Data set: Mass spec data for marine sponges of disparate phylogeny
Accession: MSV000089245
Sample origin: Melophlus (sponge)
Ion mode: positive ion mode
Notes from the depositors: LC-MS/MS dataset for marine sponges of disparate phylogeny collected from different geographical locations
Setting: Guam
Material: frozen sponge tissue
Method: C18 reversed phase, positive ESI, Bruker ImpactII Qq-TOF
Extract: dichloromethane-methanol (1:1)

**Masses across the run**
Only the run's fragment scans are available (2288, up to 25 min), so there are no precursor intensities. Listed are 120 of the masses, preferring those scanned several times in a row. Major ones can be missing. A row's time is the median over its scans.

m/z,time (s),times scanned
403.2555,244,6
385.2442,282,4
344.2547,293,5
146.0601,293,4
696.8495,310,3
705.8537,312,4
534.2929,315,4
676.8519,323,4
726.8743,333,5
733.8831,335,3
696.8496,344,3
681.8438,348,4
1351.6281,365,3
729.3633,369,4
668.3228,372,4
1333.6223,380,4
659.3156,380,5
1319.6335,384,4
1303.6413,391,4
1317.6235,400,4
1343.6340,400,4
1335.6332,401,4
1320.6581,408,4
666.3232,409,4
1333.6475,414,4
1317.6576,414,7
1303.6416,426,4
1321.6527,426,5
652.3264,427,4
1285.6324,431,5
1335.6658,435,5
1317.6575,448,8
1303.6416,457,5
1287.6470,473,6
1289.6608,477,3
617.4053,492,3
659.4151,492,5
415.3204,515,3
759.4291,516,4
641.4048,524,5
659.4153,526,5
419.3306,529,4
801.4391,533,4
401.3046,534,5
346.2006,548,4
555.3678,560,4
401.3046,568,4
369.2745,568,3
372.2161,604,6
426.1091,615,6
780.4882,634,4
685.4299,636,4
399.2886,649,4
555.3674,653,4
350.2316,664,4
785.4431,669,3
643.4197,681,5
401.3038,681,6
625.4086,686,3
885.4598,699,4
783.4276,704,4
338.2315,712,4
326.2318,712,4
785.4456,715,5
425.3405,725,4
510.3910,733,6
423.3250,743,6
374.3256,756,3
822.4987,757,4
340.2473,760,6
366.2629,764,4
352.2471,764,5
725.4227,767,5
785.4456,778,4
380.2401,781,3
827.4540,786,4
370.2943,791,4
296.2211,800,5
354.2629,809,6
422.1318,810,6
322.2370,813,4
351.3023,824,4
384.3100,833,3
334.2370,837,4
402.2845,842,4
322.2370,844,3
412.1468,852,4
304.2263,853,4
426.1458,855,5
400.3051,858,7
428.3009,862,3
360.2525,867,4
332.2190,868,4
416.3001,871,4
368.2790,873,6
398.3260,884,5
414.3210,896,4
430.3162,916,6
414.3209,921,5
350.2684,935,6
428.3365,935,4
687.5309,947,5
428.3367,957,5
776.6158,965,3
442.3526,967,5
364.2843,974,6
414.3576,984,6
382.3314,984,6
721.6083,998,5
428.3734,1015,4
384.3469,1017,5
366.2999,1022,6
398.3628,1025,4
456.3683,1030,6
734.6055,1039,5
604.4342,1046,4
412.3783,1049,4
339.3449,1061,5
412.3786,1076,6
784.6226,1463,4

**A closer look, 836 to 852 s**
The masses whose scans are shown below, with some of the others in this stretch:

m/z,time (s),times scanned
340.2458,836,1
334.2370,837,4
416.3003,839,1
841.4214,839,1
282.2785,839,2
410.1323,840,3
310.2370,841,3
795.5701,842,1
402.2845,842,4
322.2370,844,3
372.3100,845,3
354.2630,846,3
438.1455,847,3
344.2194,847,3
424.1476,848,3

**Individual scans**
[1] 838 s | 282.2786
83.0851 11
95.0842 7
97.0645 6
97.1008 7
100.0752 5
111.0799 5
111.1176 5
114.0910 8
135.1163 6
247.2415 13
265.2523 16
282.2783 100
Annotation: Likely formula C18H35NO ([M+H]+, ion C18H36NO+).
Peak assignments:
m/z 83.0851 C6H11+
m/z 97.0645 C6H9O+
m/z 97.1008 C7H13+
m/z 100.0752 C5H10NO+
m/z 111.0799 C7H11O+
m/z 111.1176 C8H15+
m/z 114.0910 C6H12NO+
m/z 135.1163 C10H15+
m/z 247.2415 C18H31+ (loss of H2O + NH3)
m/z 265.2523 C18H33O+ (loss of NH3)
m/z 282.2783 precursor

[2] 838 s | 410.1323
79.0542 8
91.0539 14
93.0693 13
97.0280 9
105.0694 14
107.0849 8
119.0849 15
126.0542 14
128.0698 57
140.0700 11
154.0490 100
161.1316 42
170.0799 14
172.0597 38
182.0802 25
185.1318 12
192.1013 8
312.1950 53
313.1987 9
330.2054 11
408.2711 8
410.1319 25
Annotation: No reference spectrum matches. Candidate ion formulas, none certain: C20H29BrNO3+, score 0.15. Fragments with one fitting formula: 161.1316 C12H17+, 119.0849 C9H11+, 107.0849 C8H11+, 105.0694 C8H9+, 93.0693 C7H9+, 91.0539 C7H7+, 79.0542 C6H7+.

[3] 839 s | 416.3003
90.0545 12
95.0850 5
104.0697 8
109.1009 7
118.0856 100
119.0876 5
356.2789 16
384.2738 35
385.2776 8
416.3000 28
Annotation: Ion formula probably C22H42NO6+.
Candidates for C22H41NO6 [M+H]+, with the chance of each:
CCCCCCCCCCCC(=O)OCC(COC(C)=O)OC(=O)CCN(C)C, p=0.12
none of these, p=0.88
Peak assignments:
m/z 90.0545 C3H8NO2+
m/z 95.0850 C7H11+
m/z 104.0697 C4H10NO2+
m/z 109.1009 C8H13+
m/z 118.0856 C5H12NO2+
m/z 356.2789 C20H38NO4+ (loss of C2H4O2)
m/z 384.2738 C21H38NO5+ (loss of CH4O)
m/z 416.3000 precursor

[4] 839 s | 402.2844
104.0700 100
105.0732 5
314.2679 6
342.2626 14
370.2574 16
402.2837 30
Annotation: Ion formula probably C21H40NO6+. Likely class: Carboxylic acids and derivatives.
Peak assignments:
m/z 104.0700 C4H10NO2+
m/z 314.2679 C18H36NO3+ (loss of C3H4O3)
m/z 342.2626 C19H36NO4+ (loss of C2H4O2)
m/z 370.2574 C20H36NO5+ (loss of CH4O)
m/z 402.2837 precursor

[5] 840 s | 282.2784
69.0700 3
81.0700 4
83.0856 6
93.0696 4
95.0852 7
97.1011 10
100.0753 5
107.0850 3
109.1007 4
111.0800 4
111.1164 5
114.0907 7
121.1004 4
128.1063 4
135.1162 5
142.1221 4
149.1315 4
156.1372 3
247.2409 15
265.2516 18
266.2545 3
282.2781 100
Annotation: Tentatively the lipid FA 18:1 amide (C18H35NO, [M+H]+).
Peak assignments:
m/z 69.0700 C5H9+
m/z 81.0700 C6H9+
m/z 83.0856 C6H11+
m/z 93.0696 C7H9+
m/z 95.0852 C7H11+
m/z 97.1011 C7H13+
m/z 100.0753 C5H10NO+
m/z 107.0850 C8H11+
m/z 109.1007 C8H13+
m/z 111.0800 C7H11O+
m/z 111.1164 C8H15+
m/z 114.0907 C6H12NO+
m/z 121.1004 C9H13+
m/z 128.1063 C7H14NO+
m/z 135.1162 C10H15+
m/z 142.1221 C8H16NO+
m/z 149.1315 C11H17+
m/z 247.2409 C18H31+ (loss of H2O + NH3)
m/z 265.2516 C18H33O+ (loss of NH3)
m/z 282.2781 precursor

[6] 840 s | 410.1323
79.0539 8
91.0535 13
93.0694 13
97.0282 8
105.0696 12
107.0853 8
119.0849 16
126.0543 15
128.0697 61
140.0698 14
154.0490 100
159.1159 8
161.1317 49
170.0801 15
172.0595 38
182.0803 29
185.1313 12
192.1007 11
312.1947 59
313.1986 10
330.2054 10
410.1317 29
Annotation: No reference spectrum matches. Candidate ion formulas, none certain: C20H29BrNO3+, score 0.15. Fragments with one fitting formula: 161.1317 C12H17+, 159.1159 C12H15+, 119.0849 C9H11+, 107.0853 C8H11+, 105.0696 C8H9+, 93.0694 C7H9+, 91.0535 C7H7+, 79.0539 C6H7+.

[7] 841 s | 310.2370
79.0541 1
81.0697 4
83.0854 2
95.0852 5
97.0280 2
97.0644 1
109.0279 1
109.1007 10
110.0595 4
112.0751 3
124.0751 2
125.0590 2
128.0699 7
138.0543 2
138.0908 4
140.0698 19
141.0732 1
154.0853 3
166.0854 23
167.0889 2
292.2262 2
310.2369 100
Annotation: Level 2: C18H31NO3 | [M+H]+ | CCCCCCCCCCCC(=O)c1c(O)c(C)n(C)c1O Chain, branch and double-bond positions are not determined.
Peak assignments:
m/z 79.0541 C6H7+
m/z 81.0697 C6H9+
m/z 83.0854 C6H11+
m/z 95.0852 C7H11+
m/z 97.0280 C5H5O2+
m/z 97.0644 C6H9O+
m/z 109.0279 C6H5O2+
m/z 109.1007 C8H13+
m/z 110.0595 C6H8NO+
m/z 112.0751 C6H10NO+
m/z 124.0751 C7H10NO+
m/z 125.0590 C7H9O2+
m/z 128.0699 C6H10NO2+
m/z 138.0543 C7H8NO2+
m/z 138.0908 C8H12NO+
m/z 140.0698 C7H10NO2+
m/z 154.0853 C8H12NO2+
m/z 166.0854 C9H12NO2+
m/z 292.2262 C18H30NO2+ (loss of H2O)
m/z 310.2369 precursor

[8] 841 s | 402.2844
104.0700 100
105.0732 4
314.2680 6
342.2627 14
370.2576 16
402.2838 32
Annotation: Ion formula probably C21H40NO6+. Likely class: Carboxylic acids and derivatives.
Peak assignments:
m/z 104.0700 C4H10NO2+
m/z 314.2680 C18H36NO3+ (loss of C3H4O3)
m/z 342.2627 C19H36NO4+ (loss of C2H4O2)
m/z 370.2576 C20H36NO5+ (loss of CH4O)
m/z 402.2838 precursor

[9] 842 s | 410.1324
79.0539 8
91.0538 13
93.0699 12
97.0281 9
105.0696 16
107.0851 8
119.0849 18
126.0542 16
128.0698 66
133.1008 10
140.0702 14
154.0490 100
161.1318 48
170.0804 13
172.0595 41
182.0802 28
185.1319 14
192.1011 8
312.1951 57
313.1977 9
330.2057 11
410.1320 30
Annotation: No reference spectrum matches. No confident formula. Fragments with one fitting formula: 161.1318 C12H17+, 133.1008 C10H13+, 119.0849 C9H11+, 107.0851 C8H11+, 105.0696 C8H9+, 93.0699 C7H9+, 91.0538 C7H7+, 79.0539 C6H7+.

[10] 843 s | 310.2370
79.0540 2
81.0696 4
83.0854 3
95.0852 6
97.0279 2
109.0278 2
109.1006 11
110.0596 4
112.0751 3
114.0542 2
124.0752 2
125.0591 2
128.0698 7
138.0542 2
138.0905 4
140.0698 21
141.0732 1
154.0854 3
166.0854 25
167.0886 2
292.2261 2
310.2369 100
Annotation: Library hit: CCCCCCCCCCCC(=O)c1c(O)c(C)n(C)c1O; C18H31NO3; [M+H]+. Branching and double-bond position are not determined by this spectrum.
Peak assignments:
m/z 79.0540 C6H7+
m/z 81.0696 C6H9+
m/z 83.0854 C6H11+
m/z 95.0852 C7H11+
m/z 97.0279 C5H5O2+
m/z 109.0278 C6H5O2+
m/z 109.1006 C8H13+
m/z 110.0596 C6H8NO+
m/z 112.0751 C6H10NO+
m/z 124.0752 C7H10NO+
m/z 125.0591 C7H9O2+
m/z 128.0698 C6H10NO2+
m/z 138.0542 C7H8NO2+
m/z 138.0905 C8H12NO+
m/z 140.0698 C7H10NO2+
m/z 154.0854 C8H12NO2+
m/z 166.0854 C9H12NO2+
m/z 292.2261 C18H30NO2+ (loss of H2O)
m/z 310.2369 precursor

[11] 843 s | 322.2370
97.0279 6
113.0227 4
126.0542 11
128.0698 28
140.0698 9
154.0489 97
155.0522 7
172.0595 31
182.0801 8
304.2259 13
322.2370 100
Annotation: Likely formula C19H31NO3 ([M+H]+, ion C19H32NO3+).
Peak assignments:
m/z 97.0279 C5H5O2+
m/z 113.0227 C5H5O3+
m/z 126.0542 C6H8NO2+
m/z 128.0698 C6H10NO2+
m/z 140.0698 C7H10NO2+
m/z 154.0489 C7H8NO3+
m/z 182.0801 C9H12NO3+
m/z 304.2259 C19H30NO2+ (loss of H2O)
m/z 322.2370 precursor

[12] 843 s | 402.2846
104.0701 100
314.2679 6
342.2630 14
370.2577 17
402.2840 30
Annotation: Ion formula probably C21H40NO6+. Likely class: Carboxylic acids and derivatives.
Peak assignments:
m/z 104.0701 C4H10NO2+
m/z 314.2679 C18H36NO3+ (loss of C3H4O3)
m/z 342.2630 C19H36NO4+ (loss of C2H4O2)
m/z 370.2577 C20H36NO5+ (loss of CH4O)
m/z 402.2840 precursor

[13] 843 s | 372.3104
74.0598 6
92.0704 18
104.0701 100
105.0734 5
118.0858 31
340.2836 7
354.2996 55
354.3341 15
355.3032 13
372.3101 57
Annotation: Composition C21H42NO4+; not identified further. Likely class: Carboxylic acids and derivatives.
Peak assignments:
m/z 74.0598 C3H8NO+
m/z 92.0704 C3H10NO2+
m/z 104.0701 C4H10NO2+
m/z 118.0858 C5H12NO2+
m/z 340.2836 C20H38NO3+ (loss of CH4O)
m/z 354.2996 C21H40NO3+ (loss of H2O)
m/z 372.3101 precursor

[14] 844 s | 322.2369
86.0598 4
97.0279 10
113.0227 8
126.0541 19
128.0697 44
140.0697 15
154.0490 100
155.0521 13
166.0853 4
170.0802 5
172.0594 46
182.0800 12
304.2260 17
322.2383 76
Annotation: Likely formula C19H31NO3 ([M+H]+, ion C19H32NO3+).
Peak assignments:
m/z 86.0598 C4H8NO+
m/z 97.0279 C5H5O2+
m/z 113.0227 C5H5O3+
m/z 126.0541 C6H8NO2+
m/z 128.0697 C6H10NO2+
m/z 140.0697 C7H10NO2+
m/z 154.0490 C7H8NO3+
m/z 166.0853 C9H12NO2+
m/z 170.0802 C8H12NO3+
m/z 304.2260 C19H30NO2+ (loss of H2O)
m/z 322.2383 precursor

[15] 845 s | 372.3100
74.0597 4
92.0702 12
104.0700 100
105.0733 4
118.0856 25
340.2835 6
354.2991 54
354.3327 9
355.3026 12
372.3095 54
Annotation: Composition C21H42NO4+; not identified further. Likely class: Carboxylic acids and derivatives.
Peak assignments:
m/z 74.0597 C3H8NO+
m/z 92.0702 C3H10NO2+
m/z 104.0700 C4H10NO2+
m/z 118.0856 C5H12NO2+
m/z 340.2835 C20H38NO3+ (loss of CH4O)
m/z 354.2991 C21H40NO3+ (loss of H2O)
m/z 372.3095 precursor

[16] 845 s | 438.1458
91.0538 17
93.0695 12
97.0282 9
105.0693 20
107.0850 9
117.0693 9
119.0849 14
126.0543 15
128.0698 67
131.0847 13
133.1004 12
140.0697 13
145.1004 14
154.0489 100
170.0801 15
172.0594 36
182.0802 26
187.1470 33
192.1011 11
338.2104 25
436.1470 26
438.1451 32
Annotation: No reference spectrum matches. Candidate ion formulas, none certain: C24H25NO5P+, score 0.32. Fragments with one fitting formula: 145.1004 C11H13+, 133.1004 C10H13+, 131.0847 C10H11+, 119.0849 C9H11+, 117.0693 C9H9+, 107.0850 C8H11+, 105.0693 C8H9+, 93.0695 C7H9+, 91.0538 C7H7+. Often a marker: 91.0538 (benzyl or tropylium); isomers are possible.

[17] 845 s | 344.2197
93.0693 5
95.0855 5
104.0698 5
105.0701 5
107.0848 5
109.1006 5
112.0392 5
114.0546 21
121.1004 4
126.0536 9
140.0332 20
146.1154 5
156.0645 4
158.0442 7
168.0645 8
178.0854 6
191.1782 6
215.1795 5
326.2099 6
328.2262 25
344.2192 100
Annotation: Appears at about the same time as scan 11, and the two masses fit one molecule, C19H31NO3, as [M+H]+ there and [M+Na]+ here. That would make the ion C19H31NNaO3+.
Peak assignments:
m/z 93.0693 C7H9+
m/z 95.0855 C7H11+
m/z 104.0698 C4H10NO2+
m/z 105.0701 C8H9+
m/z 107.0848 C8H11+
m/z 109.1006 C8H13+
m/z 112.0392 C5H6NO2+
m/z 114.0546 C5H8NO2+
m/z 121.1004 C9H13+
m/z 140.0332 C6H6NO3+
m/z 156.0645 C7H10NO3+
m/z 168.0645 C8H10NO3+
m/z 178.0854 C10H12NO2+
m/z 191.1782 C14H23+
m/z 215.1795 C16H23+
m/z 326.2099 C19H29NNaO2+ (loss of H2O)
m/z 344.2192 precursor

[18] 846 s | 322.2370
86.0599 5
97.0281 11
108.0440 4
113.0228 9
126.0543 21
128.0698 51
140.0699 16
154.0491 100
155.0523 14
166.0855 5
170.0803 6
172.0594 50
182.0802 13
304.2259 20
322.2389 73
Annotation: Likely formula C19H31NO3 ([M+H]+, ion C19H32NO3+).
Peak assignments:
m/z 86.0599 C4H8NO+
m/z 97.0281 C5H5O2+
m/z 108.0440 C6H6NO+
m/z 113.0228 C5H5O3+
m/z 126.0543 C6H8NO2+
m/z 128.0698 C6H10NO2+
m/z 140.0699 C7H10NO2+
m/z 154.0491 C7H8NO3+
m/z 166.0855 C9H12NO2+
m/z 170.0803 C8H12NO3+
m/z 182.0802 C9H12NO3+
m/z 304.2259 C19H30NO2+ (loss of H2O)
m/z 322.2389 precursor

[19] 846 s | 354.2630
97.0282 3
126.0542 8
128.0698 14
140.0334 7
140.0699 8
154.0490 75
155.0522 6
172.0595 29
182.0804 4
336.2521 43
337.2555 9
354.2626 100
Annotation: Likely formula C20H35NO4 ([M+H]+, ion C20H36NO4+).
Peak assignments:
m/z 97.0282 C5H5O2+
m/z 126.0542 C6H8NO2+
m/z 128.0698 C6H10NO2+
m/z 140.0334 C6H6NO3+
m/z 140.0699 C7H10NO2+
m/z 154.0490 C7H8NO3+
m/z 172.0595 C7H10NO4+
m/z 182.0804 C9H12NO3+
m/z 336.2521 C20H34NO3+ (loss of H2O)
m/z 354.2626 precursor

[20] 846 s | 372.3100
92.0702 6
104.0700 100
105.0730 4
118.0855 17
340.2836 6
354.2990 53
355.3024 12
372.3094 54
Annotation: Composition C21H42NO4+; not identified further. Likely class: Carboxylic acids and derivatives.
Peak assignments:
m/z 92.0702 C3H10NO2+
m/z 104.0700 C4H10NO2+
m/z 118.0855 C5H12NO2+
m/z 340.2836 C20H38NO3+ (loss of CH4O)
m/z 354.2990 C21H40NO3+ (loss of H2O)
m/z 372.3094 precursor

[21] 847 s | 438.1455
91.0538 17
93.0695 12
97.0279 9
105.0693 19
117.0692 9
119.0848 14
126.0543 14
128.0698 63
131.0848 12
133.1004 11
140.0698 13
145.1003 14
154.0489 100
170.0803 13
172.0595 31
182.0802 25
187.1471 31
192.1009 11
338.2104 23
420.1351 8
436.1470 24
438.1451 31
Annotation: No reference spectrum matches. Candidate ion formulas, none certain: C24H25NO5P+, score 0.32. Fragments with one fitting formula: 145.1003 C11H13+, 133.1004 C10H13+, 131.0848 C10H11+, 119.0848 C9H11+, 117.0692 C9H9+, 105.0693 C8H9+, 93.0695 C7H9+, 91.0538 C7H7+. Often a marker: 91.0538 (benzyl or tropylium); isomers are possible.

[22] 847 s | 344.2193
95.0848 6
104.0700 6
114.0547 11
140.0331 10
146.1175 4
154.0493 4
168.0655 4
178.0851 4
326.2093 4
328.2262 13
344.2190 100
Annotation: Appears at about the same time as scan 11, and the two masses fit one molecule, C19H31NO3, as [M+H]+ there and [M+Na]+ here. That would make the ion C19H31NNaO3+.
Peak assignments:
m/z 95.0848 C7H11+
m/z 104.0700 C4H10NO2+
m/z 114.0547 C5H8NO2+
m/z 146.1175 C7H16NO2+
m/z 154.0493 C7H8NO3+
m/z 168.0655 C8H10NO3+
m/z 326.2093 C19H29NNaO2+ (loss of H2O)
m/z 344.2190 precursor

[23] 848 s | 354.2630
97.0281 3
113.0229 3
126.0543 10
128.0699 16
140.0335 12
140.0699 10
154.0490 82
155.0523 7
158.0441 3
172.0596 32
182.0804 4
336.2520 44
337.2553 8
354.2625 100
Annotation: Likely formula C20H35NO4 ([M+H]+, ion C20H36NO4+).
Peak assignments:
m/z 97.0281 C5H5O2+
m/z 113.0229 C5H5O3+
m/z 126.0543 C6H8NO2+
m/z 128.0699 C6H10NO2+
m/z 140.0335 C6H6NO3+
m/z 140.0699 C7H10NO2+
m/z 154.0490 C7H8NO3+
m/z 158.0441 C6H8NO4+
m/z 172.0596 C7H10NO4+
m/z 182.0804 C9H12NO3+
m/z 336.2520 C20H34NO3+ (loss of H2O)
m/z 354.2625 precursor

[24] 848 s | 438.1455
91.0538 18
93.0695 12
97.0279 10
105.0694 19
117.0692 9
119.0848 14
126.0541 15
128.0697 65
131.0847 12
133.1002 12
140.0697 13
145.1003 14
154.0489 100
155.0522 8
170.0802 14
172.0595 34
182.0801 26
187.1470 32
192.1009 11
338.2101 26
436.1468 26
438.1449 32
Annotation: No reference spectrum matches. Candidate ion formulas, none certain: C24H25NO5P+, score 0.32. Fragments with one fitting formula: 145.1003 C11H13+, 133.1002 C10H13+, 131.0847 C10H11+, 119.0848 C9H11+, 117.0692 C9H9+, 105.0694 C8H9+, 93.0695 C7H9+, 91.0538 C7H7+. Often a marker: 91.0538 (benzyl or tropylium); isomers are possible.

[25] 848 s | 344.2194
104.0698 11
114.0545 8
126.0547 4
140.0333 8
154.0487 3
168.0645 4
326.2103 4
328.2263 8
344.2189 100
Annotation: Appears at about the same time as scan 11, and the two masses fit one molecule, C19H31NO3, as [M+H]+ there and [M+Na]+ here. So this ion is probably C19H31NNaO3+.
Peak assignments:
m/z 104.0698 C4H10NO2+
m/z 114.0545 C5H8NO2+
m/z 126.0547 C6H8NO2+
m/z 140.0333 C6H6NO3+
m/z 168.0645 C8H10NO3+
m/z 326.2103 C19H29NNaO2+ (loss of H2O)
m/z 344.2189 precursor

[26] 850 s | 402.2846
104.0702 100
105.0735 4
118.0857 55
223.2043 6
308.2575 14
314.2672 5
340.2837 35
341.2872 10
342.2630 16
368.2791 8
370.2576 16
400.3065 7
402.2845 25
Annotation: Ion formula probably C21H40NO6+.
Peak assignments:
m/z 104.0702 C4H10NO2+
m/z 118.0857 C5H12NO2+
m/z 223.2043 C15H27O+
m/z 308.2575 C19H34NO2+ (loss of C2H6O4)
m/z 314.2672 C18H36NO3+ (loss of C3H4O3)
m/z 340.2837 C20H38NO3+ (loss of CH2O3)
m/z 342.2630 C19H36NO4+ (loss of C2H4O2)
m/z 370.2576 C20H36NO5+ (loss of CH4O)
m/z 402.2845 precursor

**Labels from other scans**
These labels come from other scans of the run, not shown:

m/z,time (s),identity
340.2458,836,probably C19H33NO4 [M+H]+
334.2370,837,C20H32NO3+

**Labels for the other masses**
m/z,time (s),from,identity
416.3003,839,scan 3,tentatively C22H42NO6+
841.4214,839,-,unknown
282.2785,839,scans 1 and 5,"tentatively FA 18:1 amide, C18H35NO [M+H]+, usually a lab contaminant"
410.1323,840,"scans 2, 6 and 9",unknown
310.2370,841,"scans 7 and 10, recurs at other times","putatively CCCCCCCCCCCC(=O)c1c(O)c(C)n(C)c1O or an isomer, C18H31NO3 [M+H]+ (perhaps background, or a peak's tail)"
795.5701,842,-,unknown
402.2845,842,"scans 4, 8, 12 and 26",tentatively C21H40NO6+
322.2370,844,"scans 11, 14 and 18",probably C19H31NO3 [M+H]+
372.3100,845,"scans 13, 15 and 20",C21H42NO4+
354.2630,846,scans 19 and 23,probably C20H35NO4 [M+H]+
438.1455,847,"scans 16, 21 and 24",unknown
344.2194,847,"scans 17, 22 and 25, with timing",probably [M+Na]+ of the molecule that gives 322.2370 (C19H31NO3)
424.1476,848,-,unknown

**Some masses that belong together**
- At 844 s, 2 masses probably come from one molecule, C19H31NO3: 322.2370 [M+H]+ and 344.2194 [M+Na]+.